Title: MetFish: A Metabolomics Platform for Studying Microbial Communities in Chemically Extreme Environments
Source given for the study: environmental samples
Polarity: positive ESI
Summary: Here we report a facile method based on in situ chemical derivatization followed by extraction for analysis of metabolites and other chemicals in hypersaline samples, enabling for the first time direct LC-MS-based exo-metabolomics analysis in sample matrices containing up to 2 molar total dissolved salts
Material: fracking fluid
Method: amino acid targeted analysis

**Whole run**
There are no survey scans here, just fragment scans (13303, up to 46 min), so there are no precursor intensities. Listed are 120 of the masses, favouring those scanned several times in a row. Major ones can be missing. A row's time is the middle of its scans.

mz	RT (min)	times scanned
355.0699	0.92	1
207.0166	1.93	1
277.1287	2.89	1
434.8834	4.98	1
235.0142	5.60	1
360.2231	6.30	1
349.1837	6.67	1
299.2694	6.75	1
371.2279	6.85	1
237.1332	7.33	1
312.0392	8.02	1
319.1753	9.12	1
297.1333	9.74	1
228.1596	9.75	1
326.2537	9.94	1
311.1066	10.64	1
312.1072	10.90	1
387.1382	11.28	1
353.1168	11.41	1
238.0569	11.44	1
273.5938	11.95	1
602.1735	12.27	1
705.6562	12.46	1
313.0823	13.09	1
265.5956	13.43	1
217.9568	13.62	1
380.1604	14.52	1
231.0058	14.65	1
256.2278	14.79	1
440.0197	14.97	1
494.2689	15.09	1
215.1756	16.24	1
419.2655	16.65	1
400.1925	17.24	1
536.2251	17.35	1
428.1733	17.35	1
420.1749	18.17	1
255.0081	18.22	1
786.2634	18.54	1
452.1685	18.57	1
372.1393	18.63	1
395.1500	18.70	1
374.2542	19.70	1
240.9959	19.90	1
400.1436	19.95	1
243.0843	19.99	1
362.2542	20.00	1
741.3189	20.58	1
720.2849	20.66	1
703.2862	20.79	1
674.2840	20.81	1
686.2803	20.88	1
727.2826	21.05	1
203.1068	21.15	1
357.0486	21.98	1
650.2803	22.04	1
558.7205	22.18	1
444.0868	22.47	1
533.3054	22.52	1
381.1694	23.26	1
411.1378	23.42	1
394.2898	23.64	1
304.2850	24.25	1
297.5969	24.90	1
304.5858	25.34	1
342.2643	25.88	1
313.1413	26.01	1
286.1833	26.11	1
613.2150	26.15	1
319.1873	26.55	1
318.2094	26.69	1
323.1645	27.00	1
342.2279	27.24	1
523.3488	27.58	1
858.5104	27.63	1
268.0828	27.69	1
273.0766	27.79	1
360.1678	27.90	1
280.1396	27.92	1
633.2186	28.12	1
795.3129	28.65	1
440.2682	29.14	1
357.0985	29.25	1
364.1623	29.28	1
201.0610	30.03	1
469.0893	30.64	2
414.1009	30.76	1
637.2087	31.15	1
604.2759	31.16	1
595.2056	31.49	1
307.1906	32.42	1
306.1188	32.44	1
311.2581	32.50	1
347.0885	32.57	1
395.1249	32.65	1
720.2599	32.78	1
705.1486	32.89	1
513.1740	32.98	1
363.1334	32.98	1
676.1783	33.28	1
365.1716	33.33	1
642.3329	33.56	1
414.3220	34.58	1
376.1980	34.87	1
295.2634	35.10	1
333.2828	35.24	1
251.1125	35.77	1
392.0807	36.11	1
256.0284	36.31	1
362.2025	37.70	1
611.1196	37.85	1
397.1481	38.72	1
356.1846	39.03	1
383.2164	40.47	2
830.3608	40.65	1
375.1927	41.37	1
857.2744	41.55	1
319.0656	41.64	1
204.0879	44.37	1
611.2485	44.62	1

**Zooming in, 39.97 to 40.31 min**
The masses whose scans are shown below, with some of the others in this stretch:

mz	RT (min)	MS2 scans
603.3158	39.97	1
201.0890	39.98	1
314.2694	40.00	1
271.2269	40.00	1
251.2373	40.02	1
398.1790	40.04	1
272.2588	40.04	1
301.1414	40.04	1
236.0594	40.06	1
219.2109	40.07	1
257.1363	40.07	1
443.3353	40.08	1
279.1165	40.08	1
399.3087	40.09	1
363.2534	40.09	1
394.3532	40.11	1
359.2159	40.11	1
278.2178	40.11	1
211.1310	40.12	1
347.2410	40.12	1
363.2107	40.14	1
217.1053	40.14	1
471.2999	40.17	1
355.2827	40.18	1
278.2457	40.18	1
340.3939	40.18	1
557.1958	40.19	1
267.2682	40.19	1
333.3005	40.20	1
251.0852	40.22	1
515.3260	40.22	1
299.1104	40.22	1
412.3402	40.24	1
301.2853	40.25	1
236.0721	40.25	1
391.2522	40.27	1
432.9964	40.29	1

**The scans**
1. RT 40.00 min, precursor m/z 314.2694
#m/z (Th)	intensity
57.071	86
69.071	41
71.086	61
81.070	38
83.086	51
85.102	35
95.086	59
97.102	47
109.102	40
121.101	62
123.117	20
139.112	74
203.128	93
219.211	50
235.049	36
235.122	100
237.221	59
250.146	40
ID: Best ion formula, uncertain: C18H36NO3+. The call may need more than this one scan. Confidence 0.71.
Fragment ions: 57.071 C4H9+; 69.071 C5H9+; 71.086 C5H11+; 81.070 C6H9+; 83.086 C6H11+; 85.102 C6H13+; 95.086 C7H11+; 97.102 C7H13+; 109.102 C8H13+; 121.101 C9H13+; 123.117 C9H15+; 139.112 C9H15O+; 219.211 C16H27+

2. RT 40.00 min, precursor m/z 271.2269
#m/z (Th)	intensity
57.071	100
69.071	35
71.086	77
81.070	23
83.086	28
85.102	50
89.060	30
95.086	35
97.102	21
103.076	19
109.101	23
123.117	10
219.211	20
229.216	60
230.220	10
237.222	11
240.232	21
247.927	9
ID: Likely the lipid MG 13:0 (C16H32O4, [M+H-H2O]+). Confidence 0.83.
Fragment ions: 57.071 C4H9+; 69.071 C5H9+; 71.086 C5H11+; 81.070 C6H9+; 83.086 C6H11+; 85.102 C6H13+; 95.086 C7H11+; 97.102 C7H13+; 103.076 C5H11O2+; 109.101 C8H13+; 123.117 C9H15+; 229.216 C14H29O2+

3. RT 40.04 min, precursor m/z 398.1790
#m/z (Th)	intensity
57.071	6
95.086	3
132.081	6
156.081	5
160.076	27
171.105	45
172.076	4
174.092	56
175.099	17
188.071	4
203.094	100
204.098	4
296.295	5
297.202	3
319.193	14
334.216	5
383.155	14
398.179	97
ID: Candidate ion formulas, none certain: C23H28NO3S+, score 0.70. Top candidate: [M+H]+ of C23H27NO3S. If C23H28NO3S+: fragment formulas: 160.076 C10H10NO+, 156.081 C11H10N+, 132.081 C9H10N+, 57.071 C4H9+.

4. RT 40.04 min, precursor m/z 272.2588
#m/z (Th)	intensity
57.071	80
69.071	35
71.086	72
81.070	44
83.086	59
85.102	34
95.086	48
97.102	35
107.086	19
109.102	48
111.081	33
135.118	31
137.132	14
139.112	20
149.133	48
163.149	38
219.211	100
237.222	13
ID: The ion is C16H34NO2+. Confidence 1.00.
Fragment ions: 57.071 C4H9+; 69.071 C5H9+; 71.086 C5H11+; 81.070 C6H9+; 83.086 C6H11+; 85.102 C6H13+; 95.086 C7H11+; 97.102 C7H13+; 107.086 C8H11+; 109.102 C8H13+; 111.081 C7H11O+; 135.118 C10H15+; 137.132 C10H17+; 139.112 C9H15O+; 149.133 C11H17+; 219.211 C16H27+; 237.222 C16H29O+

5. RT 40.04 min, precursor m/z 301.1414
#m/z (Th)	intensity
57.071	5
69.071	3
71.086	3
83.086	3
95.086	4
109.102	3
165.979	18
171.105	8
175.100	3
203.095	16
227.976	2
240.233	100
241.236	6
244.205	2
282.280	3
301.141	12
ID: The ion is C16H22NaO4+. This ion alone may not settle the call.

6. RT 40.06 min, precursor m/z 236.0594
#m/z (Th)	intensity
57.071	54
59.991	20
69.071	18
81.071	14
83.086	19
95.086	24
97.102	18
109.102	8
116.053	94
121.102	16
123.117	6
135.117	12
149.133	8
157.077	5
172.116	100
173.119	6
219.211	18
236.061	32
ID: Fragments with one fitting formula: 157.077 C10H9N2+, 97.102 C7H13+, 95.086 C7H11+, 83.086 C6H11+, 81.071 C6H9+, 69.071 C5H9+, 57.071 C4H9+.

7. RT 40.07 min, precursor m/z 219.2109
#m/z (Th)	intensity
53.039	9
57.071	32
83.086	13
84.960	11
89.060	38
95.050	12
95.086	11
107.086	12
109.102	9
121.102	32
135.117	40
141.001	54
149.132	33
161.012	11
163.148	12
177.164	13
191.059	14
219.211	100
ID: Best ion formula, uncertain: C16H27+. Confidence 0.69.
Fragment ions: 53.039 C4H5+; 57.071 C4H9+; 83.086 C6H11+; 95.086 C7H11+; 107.086 C8H11+; 109.102 C8H13+; 121.102 C9H13+; 135.117 C10H15+; 149.132 C11H17+; 163.148 C12H19+; 177.164 C13H21+; 219.211 C16H27+ precursor

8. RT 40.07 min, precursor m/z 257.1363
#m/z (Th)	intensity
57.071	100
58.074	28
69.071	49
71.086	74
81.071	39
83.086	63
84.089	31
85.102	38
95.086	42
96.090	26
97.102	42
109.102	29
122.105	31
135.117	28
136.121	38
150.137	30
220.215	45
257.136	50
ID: Candidate ion formulas, none certain: C17H21S+, score 0.38. Fragments with one fitting formula: 97.102 C7H13+, 95.086 C7H11+, 85.102 C6H13+, 83.086 C6H11+, 81.071 C6H9+, 71.086 C5H11+, 69.071 C5H9+, 57.071 C4H9+.

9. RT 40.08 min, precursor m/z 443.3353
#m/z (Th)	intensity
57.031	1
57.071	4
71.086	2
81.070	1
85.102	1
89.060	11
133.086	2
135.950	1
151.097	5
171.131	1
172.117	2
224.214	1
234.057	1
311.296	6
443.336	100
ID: Candidate ion formulas, none certain: C23H48NaO6+, score 0.28. Fragments with one fitting formula: 133.086 C6H13O3+, 89.060 C4H9O2+, 85.102 C6H13+, 81.070 C6H9+, 71.086 C5H11+, 57.071 C4H9+. Possible markers: 133.086 (polyethylene glycol unit), 89.060 (polyethylene glycol unit).

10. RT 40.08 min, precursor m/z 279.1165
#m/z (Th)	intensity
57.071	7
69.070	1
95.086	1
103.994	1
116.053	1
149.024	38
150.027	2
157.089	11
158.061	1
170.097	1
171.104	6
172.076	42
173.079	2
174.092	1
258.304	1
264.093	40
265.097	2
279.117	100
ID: C14H19N2O2S+; most likely C14H18N2O2S as [M+H]+. No structure assigned. Confidence 0.97. Likely class: Naphthalenes.
Fragment ions: 57.071 C4H9+; 157.089 C11H11N+•; 172.076 C11H10NO+; 264.093 C13H16N2O2S+•; 279.117 C14H19N2O2S+ precursor
Candidates for C14H18N2O2S [M+H]+, with the chance of each: 5-(dimethylamino)-N,N-dimethylnaphthalene-1-sulfonamide, CN(C)c1cccc2c(S(=O)(=O)N(C)C)cccc12: 0.21; 5-(dimethylamino)-N-ethylnaphthalene-1-sulfonamide, CCNS(=O)(=O)c1cccc2c(N(C)C)cccc12: 0.17; something else: 0.62

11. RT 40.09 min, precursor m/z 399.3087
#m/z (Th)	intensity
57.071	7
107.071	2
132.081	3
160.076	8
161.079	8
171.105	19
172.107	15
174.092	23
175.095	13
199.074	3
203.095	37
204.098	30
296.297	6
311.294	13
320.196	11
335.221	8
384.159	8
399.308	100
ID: The ion is C21H44NaO5+. This ion alone may not settle the call.

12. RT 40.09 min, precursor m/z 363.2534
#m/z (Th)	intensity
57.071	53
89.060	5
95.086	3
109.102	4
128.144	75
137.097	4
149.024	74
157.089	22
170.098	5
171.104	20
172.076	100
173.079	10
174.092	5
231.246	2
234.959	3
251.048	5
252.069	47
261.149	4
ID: Best ion formula, uncertain: C22H35O4+.

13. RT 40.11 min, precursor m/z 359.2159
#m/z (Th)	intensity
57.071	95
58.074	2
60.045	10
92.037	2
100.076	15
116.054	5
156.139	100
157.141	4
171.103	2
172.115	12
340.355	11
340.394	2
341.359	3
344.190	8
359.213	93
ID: Candidate ion formulas, none certain: C21H31N2OS+, score 0.77. Top candidate: [M+H]+ of C21H30N2OS. If C21H31N2OS+: fragments: 156.139 C9H18NO+, 116.054 C5H10NS+, 100.076 C5H10NO+, 60.045 C2H6NO+, 57.071 C4H9+.

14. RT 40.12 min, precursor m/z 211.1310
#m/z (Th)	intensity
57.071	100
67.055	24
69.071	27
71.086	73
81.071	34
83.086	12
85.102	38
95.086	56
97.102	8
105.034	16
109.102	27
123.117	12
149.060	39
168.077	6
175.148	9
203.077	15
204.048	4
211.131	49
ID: Best ion formula, uncertain: C10H20NaO3+. This ion alone may not settle the call. Confidence 0.83.
Fragment ions: 57.071 C4H9+; 67.055 C5H7+; 69.071 C5H9+; 71.086 C5H11+; 81.071 C6H9+; 83.086 C6H11+; 85.102 C6H13+; 95.086 C7H11+; 97.102 C7H13+; 109.102 C8H13+; 123.117 C9H15+; 211.131 C10H20NaO3+ precursor

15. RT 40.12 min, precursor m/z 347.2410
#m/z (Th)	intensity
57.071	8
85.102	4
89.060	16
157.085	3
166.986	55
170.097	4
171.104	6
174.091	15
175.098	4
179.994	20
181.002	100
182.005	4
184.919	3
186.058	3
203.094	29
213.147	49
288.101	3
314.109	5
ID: Fragments with one fitting formula: 89.060 C4H9O2+, 57.071 C4H9+. Possible markers: 89.060 (polyethylene glycol unit).

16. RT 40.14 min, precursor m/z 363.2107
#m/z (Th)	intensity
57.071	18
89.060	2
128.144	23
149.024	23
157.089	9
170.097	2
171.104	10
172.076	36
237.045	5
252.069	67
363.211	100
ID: Fragments with one fitting formula: 128.144 C8H18N+, 57.071 C4H9+.

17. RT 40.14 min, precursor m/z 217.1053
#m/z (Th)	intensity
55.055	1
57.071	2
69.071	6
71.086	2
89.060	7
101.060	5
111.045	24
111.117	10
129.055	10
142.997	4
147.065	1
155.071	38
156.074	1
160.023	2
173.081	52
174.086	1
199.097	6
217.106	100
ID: Best ion formula, uncertain: C9H14N4NaO+. The call may need more than this one scan.

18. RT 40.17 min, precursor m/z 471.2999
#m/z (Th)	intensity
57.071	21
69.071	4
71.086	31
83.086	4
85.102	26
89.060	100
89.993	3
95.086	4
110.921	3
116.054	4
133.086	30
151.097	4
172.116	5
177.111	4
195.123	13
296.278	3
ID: [M+H]+ of C22H46O8S; a weak lead is CCCCCCCCCCCCCCOCCOCCOCCOCCOS(=O)(=O)O or something close to it. Confidence 0.50.
Fragment ions: 57.071 C4H9+; 69.071 C5H9+; 71.086 C5H11+; 85.102 C6H13+; 89.060 C4H9O2+; 133.086 C6H13O3+; 195.123 C8H19O5+
Candidates for C22H46O8S [M+H]+, with the chance of each: CCCCCCCCCCCCCCOCCOCCOCCOCCOS(=O)(=O)O: 0.30; something else: 0.70

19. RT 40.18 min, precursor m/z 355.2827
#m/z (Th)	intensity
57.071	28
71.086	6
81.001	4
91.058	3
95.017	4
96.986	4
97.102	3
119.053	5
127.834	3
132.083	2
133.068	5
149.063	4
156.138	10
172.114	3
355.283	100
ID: Fragments with one fitting formula: 71.086 C5H11+, 57.071 C4H9+.

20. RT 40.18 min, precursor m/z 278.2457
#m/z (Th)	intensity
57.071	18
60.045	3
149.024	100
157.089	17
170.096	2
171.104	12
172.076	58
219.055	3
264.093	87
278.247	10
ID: The ion is C16H33NNaO+. This ion alone may not settle the call. Some main peaks are unassigned, so the spectrum may be mixed.

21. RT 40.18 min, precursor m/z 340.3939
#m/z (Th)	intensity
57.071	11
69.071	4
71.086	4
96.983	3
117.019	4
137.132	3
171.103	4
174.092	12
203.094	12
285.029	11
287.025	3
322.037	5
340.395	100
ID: Fragments with one fitting formula: 117.019 C4H5O4+, 71.086 C5H11+, 69.071 C5H9+, 57.071 C4H9+.

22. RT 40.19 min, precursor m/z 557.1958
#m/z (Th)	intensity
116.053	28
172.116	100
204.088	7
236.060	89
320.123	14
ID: Candidate ion formulas, none certain: C28H33N2O8S+, score 0.31.

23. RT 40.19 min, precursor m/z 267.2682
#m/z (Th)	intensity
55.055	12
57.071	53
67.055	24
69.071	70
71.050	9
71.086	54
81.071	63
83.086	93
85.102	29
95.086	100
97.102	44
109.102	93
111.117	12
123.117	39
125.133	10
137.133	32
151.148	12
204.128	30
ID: The ion is C18H35O+. Confidence 1.00. Likely class: Fatty Acyls.
Fragment ions: 55.055 C4H7+; 57.071 C4H9+; 67.055 C5H7+; 69.071 C5H9+; 71.050 C4H7O+; 71.086 C5H11+; 81.071 C6H9+; 83.086 C6H11+; 85.102 C6H13+; 95.086 C7H11+; 97.102 C7H13+; 109.102 C8H13+; 111.117 C8H15+; 123.117 C9H15+; 125.133 C9H17+; 137.133 C10H17+; 151.148 C11H19+

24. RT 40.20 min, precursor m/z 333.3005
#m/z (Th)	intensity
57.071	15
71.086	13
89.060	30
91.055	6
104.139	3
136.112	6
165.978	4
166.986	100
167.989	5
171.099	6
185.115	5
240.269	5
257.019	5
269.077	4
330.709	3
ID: Fragments with one fitting formula: 136.112 C9H14N+, 91.055 C7H7+, 89.060 C4H9O2+, 71.086 C5H11+, 57.071 C4H9+. Possible markers: 89.060 (polyethylene glycol unit).

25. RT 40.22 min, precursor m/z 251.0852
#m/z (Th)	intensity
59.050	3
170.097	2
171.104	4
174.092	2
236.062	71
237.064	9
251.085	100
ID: Dansylamide, CN(C)c1cccc2c(S(N)(=O)=O)cccc12 or a close isomer (C12H14N2O2S, [M+H]+). Confidence 0.98. Likely class: Naphthalenes.
Fragment ions: 59.050 C3H7O+; 236.062 C11H12N2O2S+•; 251.085 C12H15N2O2S+ precursor
Candidates for C12H14N2O2S [M+H]+, with the chance of each: Dansylamide, CN(C)c1cccc2c(S(N)(=O)=O)cccc12: 0.48; something else: 0.52

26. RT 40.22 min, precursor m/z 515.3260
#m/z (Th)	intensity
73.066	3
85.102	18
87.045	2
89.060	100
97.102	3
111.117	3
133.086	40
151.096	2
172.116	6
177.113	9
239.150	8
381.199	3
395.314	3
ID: [M+H]+ of C24H50O9S; a weak lead is CCCCCCCCCCCCCCOCCOCCOCCOCCOCCOS(=O)(=O)O or something close to it. Confidence 0.52. Likely class: Organic sulfuric acids and derivatives.
Fragment ions: 85.102 C6H13+; 89.060 C4H9O2+; 133.086 C6H13O3+; 177.113 C8H17O4+; 239.150 C10H23O6+
Candidates for C24H50O9S [M+H]+, with the chance of each: CCCCCCCCCCCCCCOCCOCCOCCOCCOCCOS(=O)(=O)O: 0.37; something else: 0.63

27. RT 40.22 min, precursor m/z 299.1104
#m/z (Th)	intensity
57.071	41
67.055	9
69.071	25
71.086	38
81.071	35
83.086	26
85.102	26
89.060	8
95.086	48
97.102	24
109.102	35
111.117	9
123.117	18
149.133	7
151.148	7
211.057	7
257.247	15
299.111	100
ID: [M+Na]+ of C12H20O7; probably Triethyl citrate, CCOC(=O)CC(O)(CC(=O)OCC)C(=O)OCC or a near isomer. Confidence 0.73.
Fragment ions: 57.071 C4H9+; 67.055 C5H7+; 69.071 C5H9+; 71.086 C5H11+; 81.071 C6H9+; 83.086 C6H11+; 85.102 C6H13+; 89.060 C4H9O2+; 95.086 C7H11+; 97.102 C7H13+; 109.102 C8H13+; 111.117 C8H15+; 123.117 C9H15+; 299.111 C12H20NaO7+ precursor
Candidates for C12H20O7 [M+Na]+, with the chance of each: Triethyl citrate, CCOC(=O)CC(O)(CC(=O)OCC)C(=O)OCC: 0.47; CCOC(=O)C(O)C1CCC(C(O)C(=O)OCC)O1: 0.05; something else: 0.48

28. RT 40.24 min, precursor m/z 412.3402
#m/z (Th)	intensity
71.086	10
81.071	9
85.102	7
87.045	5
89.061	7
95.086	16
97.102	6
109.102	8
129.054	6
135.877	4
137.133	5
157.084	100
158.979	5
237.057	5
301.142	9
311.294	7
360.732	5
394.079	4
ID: Fragments with one fitting formula: 109.102 C8H13+, 97.102 C7H13+, 95.086 C7H11+, 89.061 C4H9O2+, 85.102 C6H13+, 81.071 C6H9+, 71.086 C5H11+.

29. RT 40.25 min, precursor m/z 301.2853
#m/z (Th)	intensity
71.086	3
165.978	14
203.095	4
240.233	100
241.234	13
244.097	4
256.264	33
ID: C17H37N2O2+; most likely C17H36N2O2 as [M+H]+. No structure assigned. Confidence 0.76.
Fragment ions: 240.233 C15H30NO+; 256.264 C16H34NO+

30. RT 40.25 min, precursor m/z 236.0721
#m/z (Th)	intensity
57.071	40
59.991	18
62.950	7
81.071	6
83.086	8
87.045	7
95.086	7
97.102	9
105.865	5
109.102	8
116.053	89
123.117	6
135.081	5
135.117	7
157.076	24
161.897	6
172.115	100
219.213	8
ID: Fragments with one fitting formula: 157.076 C10H9N2+, 87.045 C4H7O2+, 83.086 C6H11+, 81.071 C6H9+, 57.071 C4H9+.

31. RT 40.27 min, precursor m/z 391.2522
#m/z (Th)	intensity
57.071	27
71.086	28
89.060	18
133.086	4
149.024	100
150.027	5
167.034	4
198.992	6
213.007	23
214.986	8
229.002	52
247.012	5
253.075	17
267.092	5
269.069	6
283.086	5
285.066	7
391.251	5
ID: Fragments with one fitting formula: 89.060 C4H9O2+, 71.086 C5H11+, 57.071 C4H9+. Possible markers: 89.060 (polyethylene glycol unit).

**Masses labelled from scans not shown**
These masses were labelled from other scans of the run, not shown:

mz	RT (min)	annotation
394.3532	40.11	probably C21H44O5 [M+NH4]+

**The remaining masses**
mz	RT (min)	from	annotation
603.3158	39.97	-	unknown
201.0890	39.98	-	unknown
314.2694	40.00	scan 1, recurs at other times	tentatively C18H36NO3+ (perhaps background, or a peak's tail)
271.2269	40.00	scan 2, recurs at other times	likely MG 13:0, C16H32O4 [M+H-H2O]+, often an added standard (perhaps background, or a peak's tail)
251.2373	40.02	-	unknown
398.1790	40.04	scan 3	unknown
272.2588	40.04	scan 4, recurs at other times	C16H34NO2+ (perhaps background, or a peak's tail)
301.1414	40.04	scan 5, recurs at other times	probably C16H22NaO4+ (perhaps background, or a peak's tail)
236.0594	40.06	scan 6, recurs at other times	unknown (perhaps background, or a peak's tail)
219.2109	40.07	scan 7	tentatively C16H27+
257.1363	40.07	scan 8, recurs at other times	unknown (perhaps background, or a peak's tail)
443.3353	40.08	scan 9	unknown
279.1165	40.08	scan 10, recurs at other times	probably C14H18N2O2S [M+H]+ (perhaps background, or a peak's tail)
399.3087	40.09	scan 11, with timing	probably [M+Na]+ of the molecule that gives 394.3532 (C21H44O5)
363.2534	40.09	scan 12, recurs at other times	tentatively C22H35O4+ (perhaps background, or a peak's tail)
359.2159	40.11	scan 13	unknown
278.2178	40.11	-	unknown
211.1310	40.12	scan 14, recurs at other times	tentatively C10H20NaO3+ (perhaps background, or a peak's tail)
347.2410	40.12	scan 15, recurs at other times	unknown (perhaps background, or a peak's tail)
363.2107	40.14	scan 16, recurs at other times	unknown (perhaps background, or a peak's tail)
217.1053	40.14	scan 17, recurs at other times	tentatively C9H14N4NaO+ (perhaps background, or a peak's tail)
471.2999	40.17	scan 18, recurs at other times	tentatively CCCCCCCCCCCCCCOCCOCCOCCOCCOS(=O)(=O)O or an isomer, C22H46O8S [M+H]+, usually a lab contaminant (perhaps background, or a peak's tail)
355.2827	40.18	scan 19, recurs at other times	unknown (perhaps background, or a peak's tail)
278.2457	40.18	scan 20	probably C16H33NNaO+ (the spectrum may be mixed)
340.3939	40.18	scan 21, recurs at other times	unknown (perhaps background, or a peak's tail)
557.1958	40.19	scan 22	unknown
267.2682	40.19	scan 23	C18H35O+
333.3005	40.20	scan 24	unknown
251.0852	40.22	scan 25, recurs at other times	Dansylamide or an isomer, C12H14N2O2S [M+H]+ (perhaps background, or a peak's tail)
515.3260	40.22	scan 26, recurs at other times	tentatively CCCCCCCCCCCCCCOCCOCCOCCOCCOCCOS(=O)(=O)O or an isomer, C24H50O9S [M+H]+, usually a lab contaminant (perhaps background, or a peak's tail)
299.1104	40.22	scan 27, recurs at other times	likely Triethyl citrate or an isomer, C12H20O7 [M+Na]+, usually a lab contaminant (perhaps background, or a peak's tail)
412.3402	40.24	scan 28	unknown
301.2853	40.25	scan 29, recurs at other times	probably C17H36N2O2 [M+H]+ (perhaps background, or a peak's tail)
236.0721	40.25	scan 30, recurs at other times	unknown (perhaps background, or a peak's tail)
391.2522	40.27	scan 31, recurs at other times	unknown (perhaps background, or a peak's tail)
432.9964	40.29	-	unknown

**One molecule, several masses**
- At 40.11 min, 2 masses probably come from one molecule, C21H44O5: 394.3532 [M+NH4]+ and 399.3087 [M+Na]+.